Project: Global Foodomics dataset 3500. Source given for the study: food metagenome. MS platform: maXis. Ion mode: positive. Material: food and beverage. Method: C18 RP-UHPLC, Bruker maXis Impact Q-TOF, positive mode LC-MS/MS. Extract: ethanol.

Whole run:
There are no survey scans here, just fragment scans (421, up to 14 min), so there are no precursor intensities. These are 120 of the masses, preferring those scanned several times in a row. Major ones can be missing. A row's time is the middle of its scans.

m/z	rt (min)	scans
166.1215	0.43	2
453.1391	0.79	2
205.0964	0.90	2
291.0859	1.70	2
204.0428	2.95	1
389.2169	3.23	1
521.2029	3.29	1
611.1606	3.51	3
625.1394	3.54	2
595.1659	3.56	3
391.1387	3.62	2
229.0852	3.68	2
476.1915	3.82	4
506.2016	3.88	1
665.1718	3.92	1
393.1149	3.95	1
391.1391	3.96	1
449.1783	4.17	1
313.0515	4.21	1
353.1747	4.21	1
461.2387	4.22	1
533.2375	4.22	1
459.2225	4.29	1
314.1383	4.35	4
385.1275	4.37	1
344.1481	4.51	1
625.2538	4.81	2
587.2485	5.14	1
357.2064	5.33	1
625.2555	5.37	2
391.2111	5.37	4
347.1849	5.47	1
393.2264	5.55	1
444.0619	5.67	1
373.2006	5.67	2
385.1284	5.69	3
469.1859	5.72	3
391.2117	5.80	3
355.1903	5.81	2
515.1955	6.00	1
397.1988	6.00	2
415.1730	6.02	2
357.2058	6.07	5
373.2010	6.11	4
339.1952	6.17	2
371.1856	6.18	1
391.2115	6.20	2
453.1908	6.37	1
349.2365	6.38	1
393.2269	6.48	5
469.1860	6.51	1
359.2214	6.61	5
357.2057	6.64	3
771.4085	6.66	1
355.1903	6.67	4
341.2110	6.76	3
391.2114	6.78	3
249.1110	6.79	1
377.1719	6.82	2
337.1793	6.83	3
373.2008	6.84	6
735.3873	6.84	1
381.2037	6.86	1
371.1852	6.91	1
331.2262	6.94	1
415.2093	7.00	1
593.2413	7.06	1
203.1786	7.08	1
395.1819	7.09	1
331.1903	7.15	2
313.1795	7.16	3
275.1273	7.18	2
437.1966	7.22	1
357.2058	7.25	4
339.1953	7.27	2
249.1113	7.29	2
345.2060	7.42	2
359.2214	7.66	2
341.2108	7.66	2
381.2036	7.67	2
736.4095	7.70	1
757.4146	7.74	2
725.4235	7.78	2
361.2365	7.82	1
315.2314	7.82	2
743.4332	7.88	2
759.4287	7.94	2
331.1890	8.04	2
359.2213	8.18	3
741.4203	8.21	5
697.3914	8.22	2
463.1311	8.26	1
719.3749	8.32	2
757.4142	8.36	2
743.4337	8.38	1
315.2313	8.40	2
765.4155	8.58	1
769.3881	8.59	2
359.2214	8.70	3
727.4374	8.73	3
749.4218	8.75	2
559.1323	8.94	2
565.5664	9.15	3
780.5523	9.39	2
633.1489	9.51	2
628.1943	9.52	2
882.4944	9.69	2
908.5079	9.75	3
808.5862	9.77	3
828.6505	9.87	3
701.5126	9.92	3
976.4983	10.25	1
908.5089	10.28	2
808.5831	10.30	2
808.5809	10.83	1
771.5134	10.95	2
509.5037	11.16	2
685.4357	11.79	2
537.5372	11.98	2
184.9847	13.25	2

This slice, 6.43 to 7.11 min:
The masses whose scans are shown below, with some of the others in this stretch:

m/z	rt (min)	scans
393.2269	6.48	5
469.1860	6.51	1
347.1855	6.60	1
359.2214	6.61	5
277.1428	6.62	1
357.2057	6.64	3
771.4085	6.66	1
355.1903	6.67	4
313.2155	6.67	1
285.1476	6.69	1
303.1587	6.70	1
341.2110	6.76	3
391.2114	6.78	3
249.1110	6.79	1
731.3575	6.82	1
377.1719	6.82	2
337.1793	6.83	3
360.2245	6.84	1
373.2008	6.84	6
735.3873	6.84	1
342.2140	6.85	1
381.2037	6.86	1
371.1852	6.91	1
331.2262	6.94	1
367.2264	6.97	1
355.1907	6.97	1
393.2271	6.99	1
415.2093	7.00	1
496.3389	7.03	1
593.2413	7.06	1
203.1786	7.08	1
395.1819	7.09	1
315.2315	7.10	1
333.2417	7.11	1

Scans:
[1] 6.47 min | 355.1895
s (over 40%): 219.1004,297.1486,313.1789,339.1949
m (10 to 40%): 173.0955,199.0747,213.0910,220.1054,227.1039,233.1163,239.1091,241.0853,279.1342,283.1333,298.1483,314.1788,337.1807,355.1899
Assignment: Ion formula probably C22H27O4+. Possibly formed in the source.
Peak formulas, by exact mass: m/z 355.1899 C22H27O4+ precursor | m/z 313.1789 C20H25O3+ (loss of C2H2O) | m/z 297.1486 C19H21O3+ (loss of C3H6O) | m/z 283.1333 C18H19O3+ (loss of C4H8O) | m/z 279.1342 C19H19O2+ (loss of C3H8O2) | m/z 241.0853 C15H13O3+ | m/z 233.1163 C14H17O3+ | m/z 227.1039 C15H15O2+ | m/z 219.1004 C13H15O3+ | m/z 213.0910 C14H13O2+ | m/z 199.0747 C13H11O2+ | m/z 173.0955 C12H13O+

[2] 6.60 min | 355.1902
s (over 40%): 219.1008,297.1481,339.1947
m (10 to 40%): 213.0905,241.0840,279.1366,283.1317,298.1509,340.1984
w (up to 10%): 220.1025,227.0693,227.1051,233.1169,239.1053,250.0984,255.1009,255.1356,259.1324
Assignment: The ion is C22H27O4+. A better scan would help confirm this.
Peak formulas, by exact mass: m/z 297.1481 C19H21O3+ (loss of C3H6O) | m/z 283.1317 C18H19O3+ (loss of C4H8O) | m/z 279.1366 C19H19O2+ (loss of C3H8O2) | m/z 259.1324 C16H19O3+ (loss of C6H8O) | m/z 255.1356 C17H19O2+ | m/z 255.1009 C16H15O3+ | m/z 241.0840 C15H13O3+ | m/z 239.1053 C16H15O2+ | m/z 233.1169 C14H17O3+ | m/z 227.1051 C15H15O2+ | m/z 227.0693 C14H11O3+ | m/z 219.1008 C13H15O3+ | m/z 213.0905 C14H13O2+

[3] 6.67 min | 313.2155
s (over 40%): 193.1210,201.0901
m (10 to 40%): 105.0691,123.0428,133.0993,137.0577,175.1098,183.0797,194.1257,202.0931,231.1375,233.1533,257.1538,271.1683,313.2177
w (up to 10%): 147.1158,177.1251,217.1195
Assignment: The ion is C21H29O2+.
Peak formulas, by exact mass: m/z 313.2177 C21H29O2+ precursor | m/z 271.1683 C18H23O2+ (loss of C3H6) | m/z 257.1538 C17H21O2+ (loss of C4H8) | m/z 233.1533 C15H21O2+ (loss of C6H8) | m/z 231.1375 C15H19O2+ (loss of C6H10) | m/z 217.1195 C14H17O2+ (loss of C7H12) | m/z 201.0901 C13H13O2+ | m/z 193.1210 C12H17O2+ | m/z 183.0797 C13H11O+ | m/z 177.1251 C12H17O+ | m/z 175.1098 C12H15O+ | m/z 147.1158 C11H15+ | m/z 137.0577 C8H9O2+ | m/z 133.0993 C10H13+ | m/z 123.0428 C7H7O2+ | m/z 105.0691 C8H9+

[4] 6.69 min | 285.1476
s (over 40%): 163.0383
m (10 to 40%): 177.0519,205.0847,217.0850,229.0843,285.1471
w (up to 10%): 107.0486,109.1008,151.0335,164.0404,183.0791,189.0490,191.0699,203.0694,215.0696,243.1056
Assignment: The ion is C18H21O3+.
Peak formulas, by exact mass: m/z 285.1471 C18H21O3+ precursor | m/z 229.0843 C14H13O3+ (loss of C4H8) | m/z 217.0850 C13H13O3+ (loss of C5H8) | m/z 205.0847 C12H13O3+ (loss of C6H8) | m/z 203.0694 C12H11O3+ (loss of C6H10) | m/z 191.0699 C11H11O3+ (loss of C7H10) | m/z 163.0383 C9H7O3+

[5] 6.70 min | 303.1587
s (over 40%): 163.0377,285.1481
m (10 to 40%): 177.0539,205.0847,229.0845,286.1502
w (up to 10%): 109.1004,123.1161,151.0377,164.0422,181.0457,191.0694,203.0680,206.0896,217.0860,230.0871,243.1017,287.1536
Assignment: Tentatively C=C(C)C1CCC(C)=CC1c1c(O)cc(C)c(C(=O)O)c1O (C18H22O4, [M+H]+).
Chance of each structure for C18H22O4 [M+H]+: C=C(C)C1CCC(C)=CC1c1c(O)cc(C)c(C(=O)O)c1O (58%) | CC(C)=CCCC1(C)C=Cc2c(cc(C)c(C(=O)O)c2O)O1 (6%) | not listed (36%)
Peak formulas, by exact mass: m/z 285.1481 C18H21O3+ (loss of H2O) | m/z 243.1017 C15H15O3+ (loss of C3H8O) | m/z 229.0845 C14H13O3+ (loss of C4H10O) | m/z 217.0860 C13H13O3+ (loss of C5H10O) | m/z 205.0847 C12H13O3+ (loss of C6H10O) | m/z 203.0680 C12H11O3+ | m/z 177.0539 C10H9O3+ | m/z 163.0377 C9H7O3+ | m/z 151.0377 C8H7O3+ | m/z 109.1004 C8H13+

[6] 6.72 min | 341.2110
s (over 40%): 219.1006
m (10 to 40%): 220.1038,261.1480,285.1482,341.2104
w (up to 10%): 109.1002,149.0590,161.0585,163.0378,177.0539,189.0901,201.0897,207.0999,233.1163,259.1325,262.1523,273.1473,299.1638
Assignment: The ion is C22H29O3+. Likely class: Benzene and substituted derivatives.
Peak formulas, by exact mass: m/z 341.2104 C22H29O3+ precursor | m/z 299.1638 C19H23O3+ (loss of C3H6) | m/z 285.1482 C18H21O3+ (loss of C4H8) | m/z 273.1473 C17H21O3+ (loss of C5H8) | m/z 261.1480 C16H21O3+ (loss of C6H8) | m/z 233.1163 C14H17O3+ | m/z 219.1006 C13H15O3+

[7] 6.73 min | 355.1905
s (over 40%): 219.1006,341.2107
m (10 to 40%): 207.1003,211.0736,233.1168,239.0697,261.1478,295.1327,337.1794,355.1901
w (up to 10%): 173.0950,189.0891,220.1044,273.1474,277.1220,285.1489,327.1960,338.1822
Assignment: The ion is C22H27O4+.
Peak formulas, by exact mass: m/z 355.1901 C22H27O4+ precursor | m/z 337.1794 C22H25O3+ (loss of H2O) | m/z 327.1960 C21H27O3+ (loss of CO) | m/z 295.1327 C19H19O3+ (loss of C3H8O) | m/z 285.1489 C18H21O3+ (loss of C4H6O) | m/z 277.1220 C19H17O2+ | m/z 273.1474 C17H21O3+ (loss of C5H6O) | m/z 261.1478 C16H21O3+ (loss of C6H6O) | m/z 239.0697 C15H11O3+ | m/z 233.1168 C14H17O3+ | m/z 219.1006 C13H15O3+ | m/z 211.0736 C14H11O2+ | m/z 207.1003 C12H15O3+ | m/z 189.0891 C12H13O2+ | m/z 173.0950 C12H13O+

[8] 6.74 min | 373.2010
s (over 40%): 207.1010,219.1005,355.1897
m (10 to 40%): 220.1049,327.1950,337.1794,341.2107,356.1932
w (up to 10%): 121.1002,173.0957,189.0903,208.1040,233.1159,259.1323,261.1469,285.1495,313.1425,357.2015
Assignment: The ion is C22H29O5+.
Peak formulas, by exact mass: m/z 355.1897 C22H27O4+ (loss of H2O) | m/z 337.1794 C22H25O3+ (loss of 2 H2O) | m/z 327.1950 C21H27O3+ (loss of CH2O2) | m/z 313.1425 C19H21O4+ (loss of C3H8O) | m/z 261.1469 C16H21O3+ | m/z 259.1323 C16H19O3+ | m/z 233.1159 C14H17O3+ | m/z 219.1005 C13H15O3+ | m/z 207.1010 C12H15O3+ | m/z 189.0903 C12H13O2+ | m/z 173.0957 C12H13O+ | m/z 121.1002 C9H13+

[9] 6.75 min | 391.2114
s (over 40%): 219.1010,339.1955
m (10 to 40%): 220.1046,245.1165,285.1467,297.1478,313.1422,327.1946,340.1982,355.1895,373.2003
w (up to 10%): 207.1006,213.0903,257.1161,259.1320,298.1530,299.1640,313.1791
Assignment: The ion is C22H31O6+.
Peak formulas, by exact mass: m/z 373.2003 C22H29O5+ (loss of H2O) | m/z 355.1895 C22H27O4+ (loss of 2 H2O) | m/z 327.1946 C21H27O3+ (loss of CH2O2 + H2O) | m/z 313.1791 C20H25O3+ (loss of C2H6O3) | m/z 313.1422 C19H21O4+ | m/z 299.1640 C19H23O3+ (loss of C3H8O3) | m/z 297.1478 C19H21O3+ | m/z 285.1467 C18H21O3+ | m/z 259.1320 C16H19O3+ | m/z 257.1161 C16H17O3+ | m/z 245.1165 C15H17O3+ | m/z 219.1010 C13H15O3+ | m/z 213.0903 C14H13O2+ | m/z 207.1006 C12H15O3+

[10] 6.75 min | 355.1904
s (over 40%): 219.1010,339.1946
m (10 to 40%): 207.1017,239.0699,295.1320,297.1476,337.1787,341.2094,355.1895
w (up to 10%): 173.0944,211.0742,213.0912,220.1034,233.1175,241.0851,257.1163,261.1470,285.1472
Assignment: Ion formula probably C22H27O4+.
Peak formulas, by exact mass: m/z 355.1895 C22H27O4+ precursor | m/z 337.1787 C22H25O3+ (loss of H2O) | m/z 297.1476 C19H21O3+ (loss of C3H6O) | m/z 295.1320 C19H19O3+ (loss of C3H8O) | m/z 285.1472 C18H21O3+ (loss of C4H6O) | m/z 261.1470 C16H21O3+ (loss of C6H6O) | m/z 257.1163 C16H17O3+ (loss of C6H10O) | m/z 241.0851 C15H13O3+ | m/z 239.0699 C15H11O3+ | m/z 233.1175 C14H17O3+ | m/z 219.1010 C13H15O3+ | m/z 213.0912 C14H13O2+ | m/z 211.0742 C14H11O2+ | m/z 207.1017 C12H15O3+ | m/z 173.0944 C12H13O+

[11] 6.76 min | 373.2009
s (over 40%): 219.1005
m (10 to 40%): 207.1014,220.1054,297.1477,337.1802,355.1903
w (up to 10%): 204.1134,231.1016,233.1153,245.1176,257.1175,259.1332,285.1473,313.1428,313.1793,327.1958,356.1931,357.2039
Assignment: The ion is C22H29O5+.
Peak formulas, by exact mass: m/z 355.1903 C22H27O4+ (loss of H2O) | m/z 337.1802 C22H25O3+ (loss of 2 H2O) | m/z 327.1958 C21H27O3+ (loss of CH2O2) | m/z 313.1793 C20H25O3+ (loss of C2H4O2) | m/z 313.1428 C19H21O4+ (loss of C3H8O) | m/z 297.1477 C19H21O3+ (loss of C3H8O2) | m/z 285.1473 C18H21O3+ (loss of C4H8O2) | m/z 259.1332 C16H19O3+ | m/z 257.1175 C16H17O3+ | m/z 245.1176 C15H17O3+ | m/z 233.1153 C14H17O3+ | m/z 231.1016 C14H15O3+ | m/z 219.1005 C13H15O3+ | m/z 207.1014 C12H15O3+

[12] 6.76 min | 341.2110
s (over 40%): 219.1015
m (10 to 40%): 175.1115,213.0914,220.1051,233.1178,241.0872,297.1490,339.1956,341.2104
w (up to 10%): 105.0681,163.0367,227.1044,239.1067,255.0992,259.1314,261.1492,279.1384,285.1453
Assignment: Tentatively Cannabidiolic acid, C=C(C)C1CCC(C)=CC1c1c(O)cc(CCCCC)c(C(=O)O)c1O (C22H30O4, [M+H-H2O]+).
Chance of each structure for C22H30O4 [M+H-H2O]+: Cannabidiolic acid, C=C(C)C1CCC(C)=CC1c1c(O)cc(CCCCC)c(C(=O)O)c1O (51%) | delta(9)-Tetrahydrocannabinolic acid, CCCCCc1cc2c(c(O)c1C(=O)O)C1C=C(C)CCC1C(C)(C)O2 (22%) | not listed (27%)
Peak formulas, by exact mass: m/z 341.2104 C22H29O3+ precursor | m/z 297.1490 C19H21O3+ (loss of C3H8) | m/z 285.1453 C18H21O3+ (loss of C4H8) | m/z 279.1384 C19H19O2+ | m/z 259.1314 C16H19O3+ (loss of C6H10) | m/z 255.0992 C16H15O3+ (loss of C6H14) | m/z 239.1067 C16H15O2+ | m/z 227.1044 C15H15O2+ | m/z 219.1015 C13H15O3+ | m/z 213.0914 C14H13O2+ | m/z 175.1115 C12H15O+ | m/z 105.0681 C8H9+

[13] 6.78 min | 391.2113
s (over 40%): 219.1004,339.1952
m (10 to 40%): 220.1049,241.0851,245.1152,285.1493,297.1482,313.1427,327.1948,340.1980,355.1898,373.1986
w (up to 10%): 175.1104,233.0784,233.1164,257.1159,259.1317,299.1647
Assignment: C22H31O6+; most likely C22H30O6 as [M+H]+. No structure assigned.
Peak formulas, by exact mass: m/z 373.1986 C22H29O5+ (loss of H2O) | m/z 355.1898 C22H27O4+ (loss of 2 H2O) | m/z 327.1948 C21H27O3+ (loss of CH2O2 + H2O) | m/z 313.1427 C19H21O4+ | m/z 299.1647 C19H23O3+ (loss of C3H8O3) | m/z 297.1482 C19H21O3+ | m/z 259.1317 C16H19O3+ | m/z 257.1159 C16H17O3+ | m/z 245.1152 C15H17O3+ | m/z 233.1164 C14H17O3+ | m/z 233.0784 C13H13O4+ | m/z 219.1004 C13H15O3+ | m/z 175.1104 C12H15O+

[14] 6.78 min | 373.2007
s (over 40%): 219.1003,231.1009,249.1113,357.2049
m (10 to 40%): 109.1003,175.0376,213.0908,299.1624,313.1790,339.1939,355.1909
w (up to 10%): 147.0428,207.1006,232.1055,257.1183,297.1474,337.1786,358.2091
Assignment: Elutes with scan 13, and the two masses fit one molecule, C22H30O6, as [M+H]+ there and [M+H-H2O]+ here. The ion is then C22H29O5+.
Peak formulas, by exact mass: m/z 355.1909 C22H27O4+ (loss of H2O) | m/z 337.1786 C22H25O3+ (loss of 2 H2O) | m/z 313.1790 C20H25O3+ (loss of C2H4O2) | m/z 299.1624 C19H23O3+ (loss of C3H6O2) | m/z 297.1474 C19H21O3+ (loss of C3H8O2) | m/z 249.1113 C14H17O4+ | m/z 231.1009 C14H15O3+ | m/z 219.1003 C13H15O3+ | m/z 213.0908 C14H13O2+ | m/z 207.1006 C12H15O3+ | m/z 175.0376 C10H7O3+ | m/z 147.0428 C9H7O2+ | m/z 109.1003 C8H13+

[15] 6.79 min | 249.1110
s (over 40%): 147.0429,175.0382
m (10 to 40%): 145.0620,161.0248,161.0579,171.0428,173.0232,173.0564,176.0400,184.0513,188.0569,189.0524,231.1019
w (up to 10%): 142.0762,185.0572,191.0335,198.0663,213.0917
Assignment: The ion is C14H17O4+.
Peak formulas, by exact mass: m/z 231.1019 C14H15O3+ (loss of H2O) | m/z 191.0335 C10H7O4+ (loss of C4H10) | m/z 189.0524 C11H9O3+ (loss of C3H8O) | m/z 184.0513 C12H8O2+• | m/z 175.0382 C10H7O3+ (loss of C4H10O) | m/z 171.0428 C11H7O2+ | m/z 161.0579 C10H9O2+ (loss of C4H8O2) | m/z 147.0429 C9H7O2+

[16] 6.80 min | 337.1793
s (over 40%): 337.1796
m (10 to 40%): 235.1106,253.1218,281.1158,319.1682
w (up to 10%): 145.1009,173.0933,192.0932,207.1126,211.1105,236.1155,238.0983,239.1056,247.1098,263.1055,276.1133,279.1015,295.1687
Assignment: Ion formula probably C22H25O3+.
Peak formulas, by exact mass: m/z 337.1796 C22H25O3+ precursor | m/z 319.1682 C22H23O2+ (loss of H2O) | m/z 295.1687 C20H23O2+ (loss of C2H2O) | m/z 281.1158 C18H17O3+ (loss of C4H8) | m/z 279.1015 C18H15O3+ (loss of C4H10) | m/z 276.1133 C19H16O2+• | m/z 263.1055 C18H15O2+ (loss of C4H10O) | m/z 253.1218 C17H17O2+ (loss of C5H8O) | m/z 247.1098 C18H15O+ (loss of C4H10O2) | m/z 239.1056 C16H15O2+ (loss of C6H10O) | m/z 238.0983 C16H14O2+• | m/z 235.1106 C17H15O+ | m/z 211.1105 C15H15O+ | m/z 192.0932 C15H12+• | m/z 145.1009 C11H13+

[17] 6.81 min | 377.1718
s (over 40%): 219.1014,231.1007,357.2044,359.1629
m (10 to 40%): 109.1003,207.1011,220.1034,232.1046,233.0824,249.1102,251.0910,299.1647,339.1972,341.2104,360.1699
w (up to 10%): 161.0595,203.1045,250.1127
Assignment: The ion is C22H26NaO4+. Another ion of the same compound would help confirm this.
Peak formulas, by exact mass: m/z 360.1699 C22H25NaO3+• | m/z 299.1647 C19H23O3+ (loss of C3H3NaO) | m/z 231.1007 C14H15O3+ | m/z 219.1014 C13H15O3+ | m/z 207.1011 C12H15O3+ | m/z 161.0595 C10H9O2+ | m/z 109.1003 C8H13+

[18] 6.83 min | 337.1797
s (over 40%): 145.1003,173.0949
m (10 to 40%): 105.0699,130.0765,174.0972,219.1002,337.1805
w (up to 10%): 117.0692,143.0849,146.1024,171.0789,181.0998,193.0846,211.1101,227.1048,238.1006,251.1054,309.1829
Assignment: Ion formula probably C22H25O3+.
Peak formulas, by exact mass: m/z 337.1805 C22H25O3+ precursor | m/z 309.1829 C21H25O2+ (loss of CO) | m/z 251.1054 C17H15O2+ (loss of C5H10O) | m/z 219.1002 C13H15O3+ | m/z 211.1101 C15H15O+ | m/z 193.0846 C11H13O3+ | m/z 181.0998 C14H13+ | m/z 173.0949 C12H13O+ | m/z 171.0789 C12H11O+ | m/z 145.1003 C11H13+ | m/z 143.0849 C11H11+ | m/z 130.0765 C10H10+• | m/z 117.0692 C9H9+ | m/z 105.0699 C8H9+

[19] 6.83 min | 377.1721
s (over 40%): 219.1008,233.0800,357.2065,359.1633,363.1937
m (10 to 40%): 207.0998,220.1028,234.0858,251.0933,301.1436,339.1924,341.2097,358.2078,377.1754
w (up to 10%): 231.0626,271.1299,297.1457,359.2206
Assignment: Ion formula probably C22H26NaO4+. Another ion of the same compound would help confirm this.

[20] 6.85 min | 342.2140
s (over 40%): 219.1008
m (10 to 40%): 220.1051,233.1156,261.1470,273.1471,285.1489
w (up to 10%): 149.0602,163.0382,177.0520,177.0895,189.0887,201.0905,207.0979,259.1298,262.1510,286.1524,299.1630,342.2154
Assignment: Tentatively Cannabidiolic acid, C=C(C)C1CCC(C)=CC1c1c(O)cc(CCCCC)c(C(=O)O)c1O or a related isomer (C22H30O4, [M+H-H2O]+). The selected precursor is its M+1 isotope peak.

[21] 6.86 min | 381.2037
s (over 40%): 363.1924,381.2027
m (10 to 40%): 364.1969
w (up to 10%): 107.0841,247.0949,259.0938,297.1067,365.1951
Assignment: C22H30NaO4+; most likely C22H30O4 as [M+Na]+. No structure assigned.
Chance of each structure for C22H30O4 [M+Na]+: Cannabidiolic acid, C=C(C)C1CCC(C)=CC1c1c(O)cc(CCCCC)c(C(=O)O)c1O (22%) | delta(9)-Tetrahydrocannabinolic acid, CCCCCc1cc2c(c(O)c1C(=O)O)C1C=C(C)CCC1C(C)(C)O2 (15%) | CCCCCc1cc(O)c2c(c1C(=O)O)OC(C)(CCC=C(C)C)C=C2 (12%) | Cannabichromenic acid, CCCCCc1cc2c(c(O)c1C(=O)O)C=CC(C)(CCC=C(C)C)O2 (11%) | CCCCCc1cc2c(c(O)c1C(=O)O)C1C3C(CCC3(C)O2)C1(C)C (6%) | not listed (34%)
Peak formulas, by exact mass: m/z 381.2027 C22H30NaO4+ precursor | m/z 363.1924 C22H28NaO3+ (loss of H2O) | m/z 297.1067 C16H18NaO4+ (loss of C6H12) | m/z 247.0949 C14H15O4+

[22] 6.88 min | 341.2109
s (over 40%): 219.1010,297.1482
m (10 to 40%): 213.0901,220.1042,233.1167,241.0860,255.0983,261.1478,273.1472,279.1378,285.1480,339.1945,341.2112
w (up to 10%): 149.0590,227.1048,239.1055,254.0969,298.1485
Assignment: Tentatively Cannabidiolic acid, C=C(C)C1CCC(C)=CC1c1c(O)cc(CCCCC)c(C(=O)O)c1O (C22H30O4, [M+H-H2O]+).
Chance of each structure for C22H30O4 [M+H-H2O]+: Cannabidiolic acid, C=C(C)C1CCC(C)=CC1c1c(O)cc(CCCCC)c(C(=O)O)c1O (50%) | delta(9)-Tetrahydrocannabinolic acid, CCCCCc1cc2c(c(O)c1C(=O)O)C1C=C(C)CCC1C(C)(C)O2 (22%) | not listed (28%)
Peak formulas, by exact mass: m/z 341.2112 C22H29O3+ precursor | m/z 297.1482 C19H21O3+ (loss of C3H8) | m/z 285.1480 C18H21O3+ (loss of C4H8) | m/z 279.1378 C19H19O2+ | m/z 273.1472 C17H21O3+ (loss of C5H8) | m/z 261.1478 C16H21O3+ (loss of C6H8) | m/z 255.0983 C16H15O3+ (loss of C6H14) | m/z 241.0860 C15H13O3+ | m/z 239.1055 C16H15O2+ | m/z 233.1167 C14H17O3+ | m/z 227.1048 C15H15O2+ | m/z 219.1010 C13H15O3+ | m/z 213.0901 C14H13O2+ | m/z 149.0590 C9H9O2+

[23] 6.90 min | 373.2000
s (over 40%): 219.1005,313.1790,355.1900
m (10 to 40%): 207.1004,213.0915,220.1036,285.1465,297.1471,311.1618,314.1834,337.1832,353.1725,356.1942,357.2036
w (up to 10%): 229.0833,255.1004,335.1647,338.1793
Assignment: Appears at about the same time as scan 13, and the two masses fit one molecule, C22H30O6, as [M+H]+ there and [M+H-H2O]+ here. So this ion is probably C22H29O5+.
Peak formulas, by exact mass: m/z 355.1900 C22H27O4+ (loss of H2O) | m/z 313.1790 C20H25O3+ (loss of C2H4O2) | m/z 311.1618 C20H23O3+ (loss of C2H6O2) | m/z 297.1471 C19H21O3+ (loss of C3H8O2) | m/z 285.1465 C18H21O3+ (loss of C4H8O2) | m/z 255.1004 C16H15O3+ | m/z 229.0833 C14H13O3+ | m/z 219.1005 C13H15O3+ | m/z 207.1004 C12H15O3+

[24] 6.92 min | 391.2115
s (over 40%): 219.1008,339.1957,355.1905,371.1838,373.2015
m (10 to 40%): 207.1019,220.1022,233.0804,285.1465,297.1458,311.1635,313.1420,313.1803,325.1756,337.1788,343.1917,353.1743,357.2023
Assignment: The ion is C22H31O6+.
Peak formulas, by exact mass: m/z 373.2015 C22H29O5+ (loss of H2O) | m/z 355.1905 C22H27O4+ (loss of 2 H2O) | m/z 337.1788 C22H25O3+ (loss of 3 H2O) | m/z 325.1756 C21H25O3+ | m/z 313.1803 C20H25O3+ (loss of C2H6O3) | m/z 313.1420 C19H21O4+ | m/z 311.1635 C20H23O3+ | m/z 297.1458 C19H21O3+ | m/z 285.1465 C18H21O3+ | m/z 233.0804 C13H13O4+ | m/z 219.1008 C13H15O3+ | m/z 207.1019 C12H15O3+

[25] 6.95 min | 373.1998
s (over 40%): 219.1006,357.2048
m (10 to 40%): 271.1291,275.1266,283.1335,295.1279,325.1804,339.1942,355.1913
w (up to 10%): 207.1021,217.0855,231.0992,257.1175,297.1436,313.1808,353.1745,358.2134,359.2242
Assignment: Elutes with scan 13, and the two masses fit one molecule, C22H30O6, as [M+H]+ there and [M+H-H2O]+ here. That would make the ion C22H29O5+.

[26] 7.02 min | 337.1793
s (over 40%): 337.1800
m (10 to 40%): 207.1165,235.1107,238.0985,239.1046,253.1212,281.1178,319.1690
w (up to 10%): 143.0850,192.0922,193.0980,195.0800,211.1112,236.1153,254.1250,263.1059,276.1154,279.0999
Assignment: Ion formula probably C22H25O3+.
Peak formulas, by exact mass: m/z 337.1800 C22H25O3+ precursor | m/z 319.1690 C22H23O2+ (loss of H2O) | m/z 279.0999 C18H15O3+ (loss of C4H10) | m/z 263.1059 C18H15O2+ (loss of C4H10O) | m/z 253.1212 C17H17O2+ (loss of C5H8O) | m/z 239.1046 C16H15O2+ (loss of C6H10O) | m/z 238.0985 C16H14O2+• | m/z 235.1107 C17H15O+ | m/z 211.1112 C15H15O+ | m/z 207.1165 C16H15+ | m/z 195.0800 C14H11O+ | m/z 192.0922 C15H12+• | m/z 143.0850 C11H11+

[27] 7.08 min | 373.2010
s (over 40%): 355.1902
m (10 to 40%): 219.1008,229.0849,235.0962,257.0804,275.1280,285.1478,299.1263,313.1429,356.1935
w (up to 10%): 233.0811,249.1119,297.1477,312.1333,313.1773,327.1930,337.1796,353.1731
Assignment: This mass peaks at the same time as that of scan 13, and the two masses fit one molecule, C22H30O6, as [M+H]+ there and [M+H-H2O]+ here. That would make the ion C22H29O5+.
Peak formulas, by exact mass: m/z 355.1902 C22H27O4+ (loss of H2O) | m/z 337.1796 C22H25O3+ (loss of 2 H2O) | m/z 327.1930 C21H27O3+ (loss of CH2O2) | m/z 313.1773 C20H25O3+ (loss of C2H4O2) | m/z 313.1429 C19H21O4+ (loss of C3H8O) | m/z 299.1263 C18H19O4+ (loss of C4H10O) | m/z 297.1477 C19H21O3+ (loss of C3H8O2) | m/z 285.1478 C18H21O3+ (loss of C4H8O2) | m/z 275.1280 C16H19O4+ (loss of C6H10O) | m/z 257.0804 C15H13O4+ | m/z 249.1119 C14H17O4+ | m/z 235.0962 C13H15O4+ | m/z 233.0811 C13H13O4+ | m/z 229.0849 C14H13O3+ | m/z 219.1008 C13H15O3+

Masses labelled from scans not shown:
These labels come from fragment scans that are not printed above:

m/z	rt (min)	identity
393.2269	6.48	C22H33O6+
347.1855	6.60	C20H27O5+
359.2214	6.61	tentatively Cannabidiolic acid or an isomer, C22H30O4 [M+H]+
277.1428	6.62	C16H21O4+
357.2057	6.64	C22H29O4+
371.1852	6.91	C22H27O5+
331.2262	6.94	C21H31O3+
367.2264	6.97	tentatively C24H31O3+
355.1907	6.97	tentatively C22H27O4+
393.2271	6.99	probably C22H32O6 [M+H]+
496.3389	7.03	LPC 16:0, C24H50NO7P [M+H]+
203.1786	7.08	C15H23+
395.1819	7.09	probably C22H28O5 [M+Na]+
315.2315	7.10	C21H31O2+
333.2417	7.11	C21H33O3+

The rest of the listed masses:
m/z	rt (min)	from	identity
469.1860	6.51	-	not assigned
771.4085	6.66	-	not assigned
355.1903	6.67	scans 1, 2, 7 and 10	tentatively C22H27O4+
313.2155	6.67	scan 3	C21H29O2+
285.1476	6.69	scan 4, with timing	probably [M+H-H2O]+ of the molecule that gives 303.1587 (tentatively C=C(C)C1CCC(C)=CC1c1c(O)cc(C)c(C(=O)O)c1O)
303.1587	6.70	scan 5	tentatively C=C(C)C1CCC(C)=CC1c1c(O)cc(C)c(C(=O)O)c1O, C18H22O4 [M+H]+
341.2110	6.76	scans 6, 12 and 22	tentatively Cannabidiolic acid, C22H30O4 [M+H-H2O]+
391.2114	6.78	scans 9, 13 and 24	probably C22H30O6 [M+H]+
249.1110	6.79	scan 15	C14H17O4+
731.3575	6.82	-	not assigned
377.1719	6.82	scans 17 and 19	probably C22H26NaO4+
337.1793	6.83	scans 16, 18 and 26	tentatively C22H25O3+
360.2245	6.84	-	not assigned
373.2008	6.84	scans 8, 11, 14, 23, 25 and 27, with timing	probably [M+H-H2O]+ of the molecule that gives 391.2114 (C22H30O6)
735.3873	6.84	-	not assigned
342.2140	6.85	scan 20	perhaps an isotope peak of C22H29O3+
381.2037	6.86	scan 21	probably C22H30O4 [M+Na]+
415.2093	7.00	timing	probably [M+Na]+ of the molecule that gives 393.2271 (C22H32O6)
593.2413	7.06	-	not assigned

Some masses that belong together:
- At 6.70 min, 2 masses probably come from one molecule, tentatively C=C(C)C1CCC(C)=CC1c1c(O)cc(C)c(C(=O)O)c1O (C18H22O4): 303.1587 [M+H]+ and 285.1476 [M+H-H2O]+.
- At 6.78 min, 2 masses probably come from one molecule, C22H30O6: 391.2114 [M+H]+ and 373.2008 [M+H-H2O]+.
- At 6.99 min, 2 masses probably come from one molecule, C22H32O6: 393.2271 [M+H]+ and 415.2093 [M+Na]+.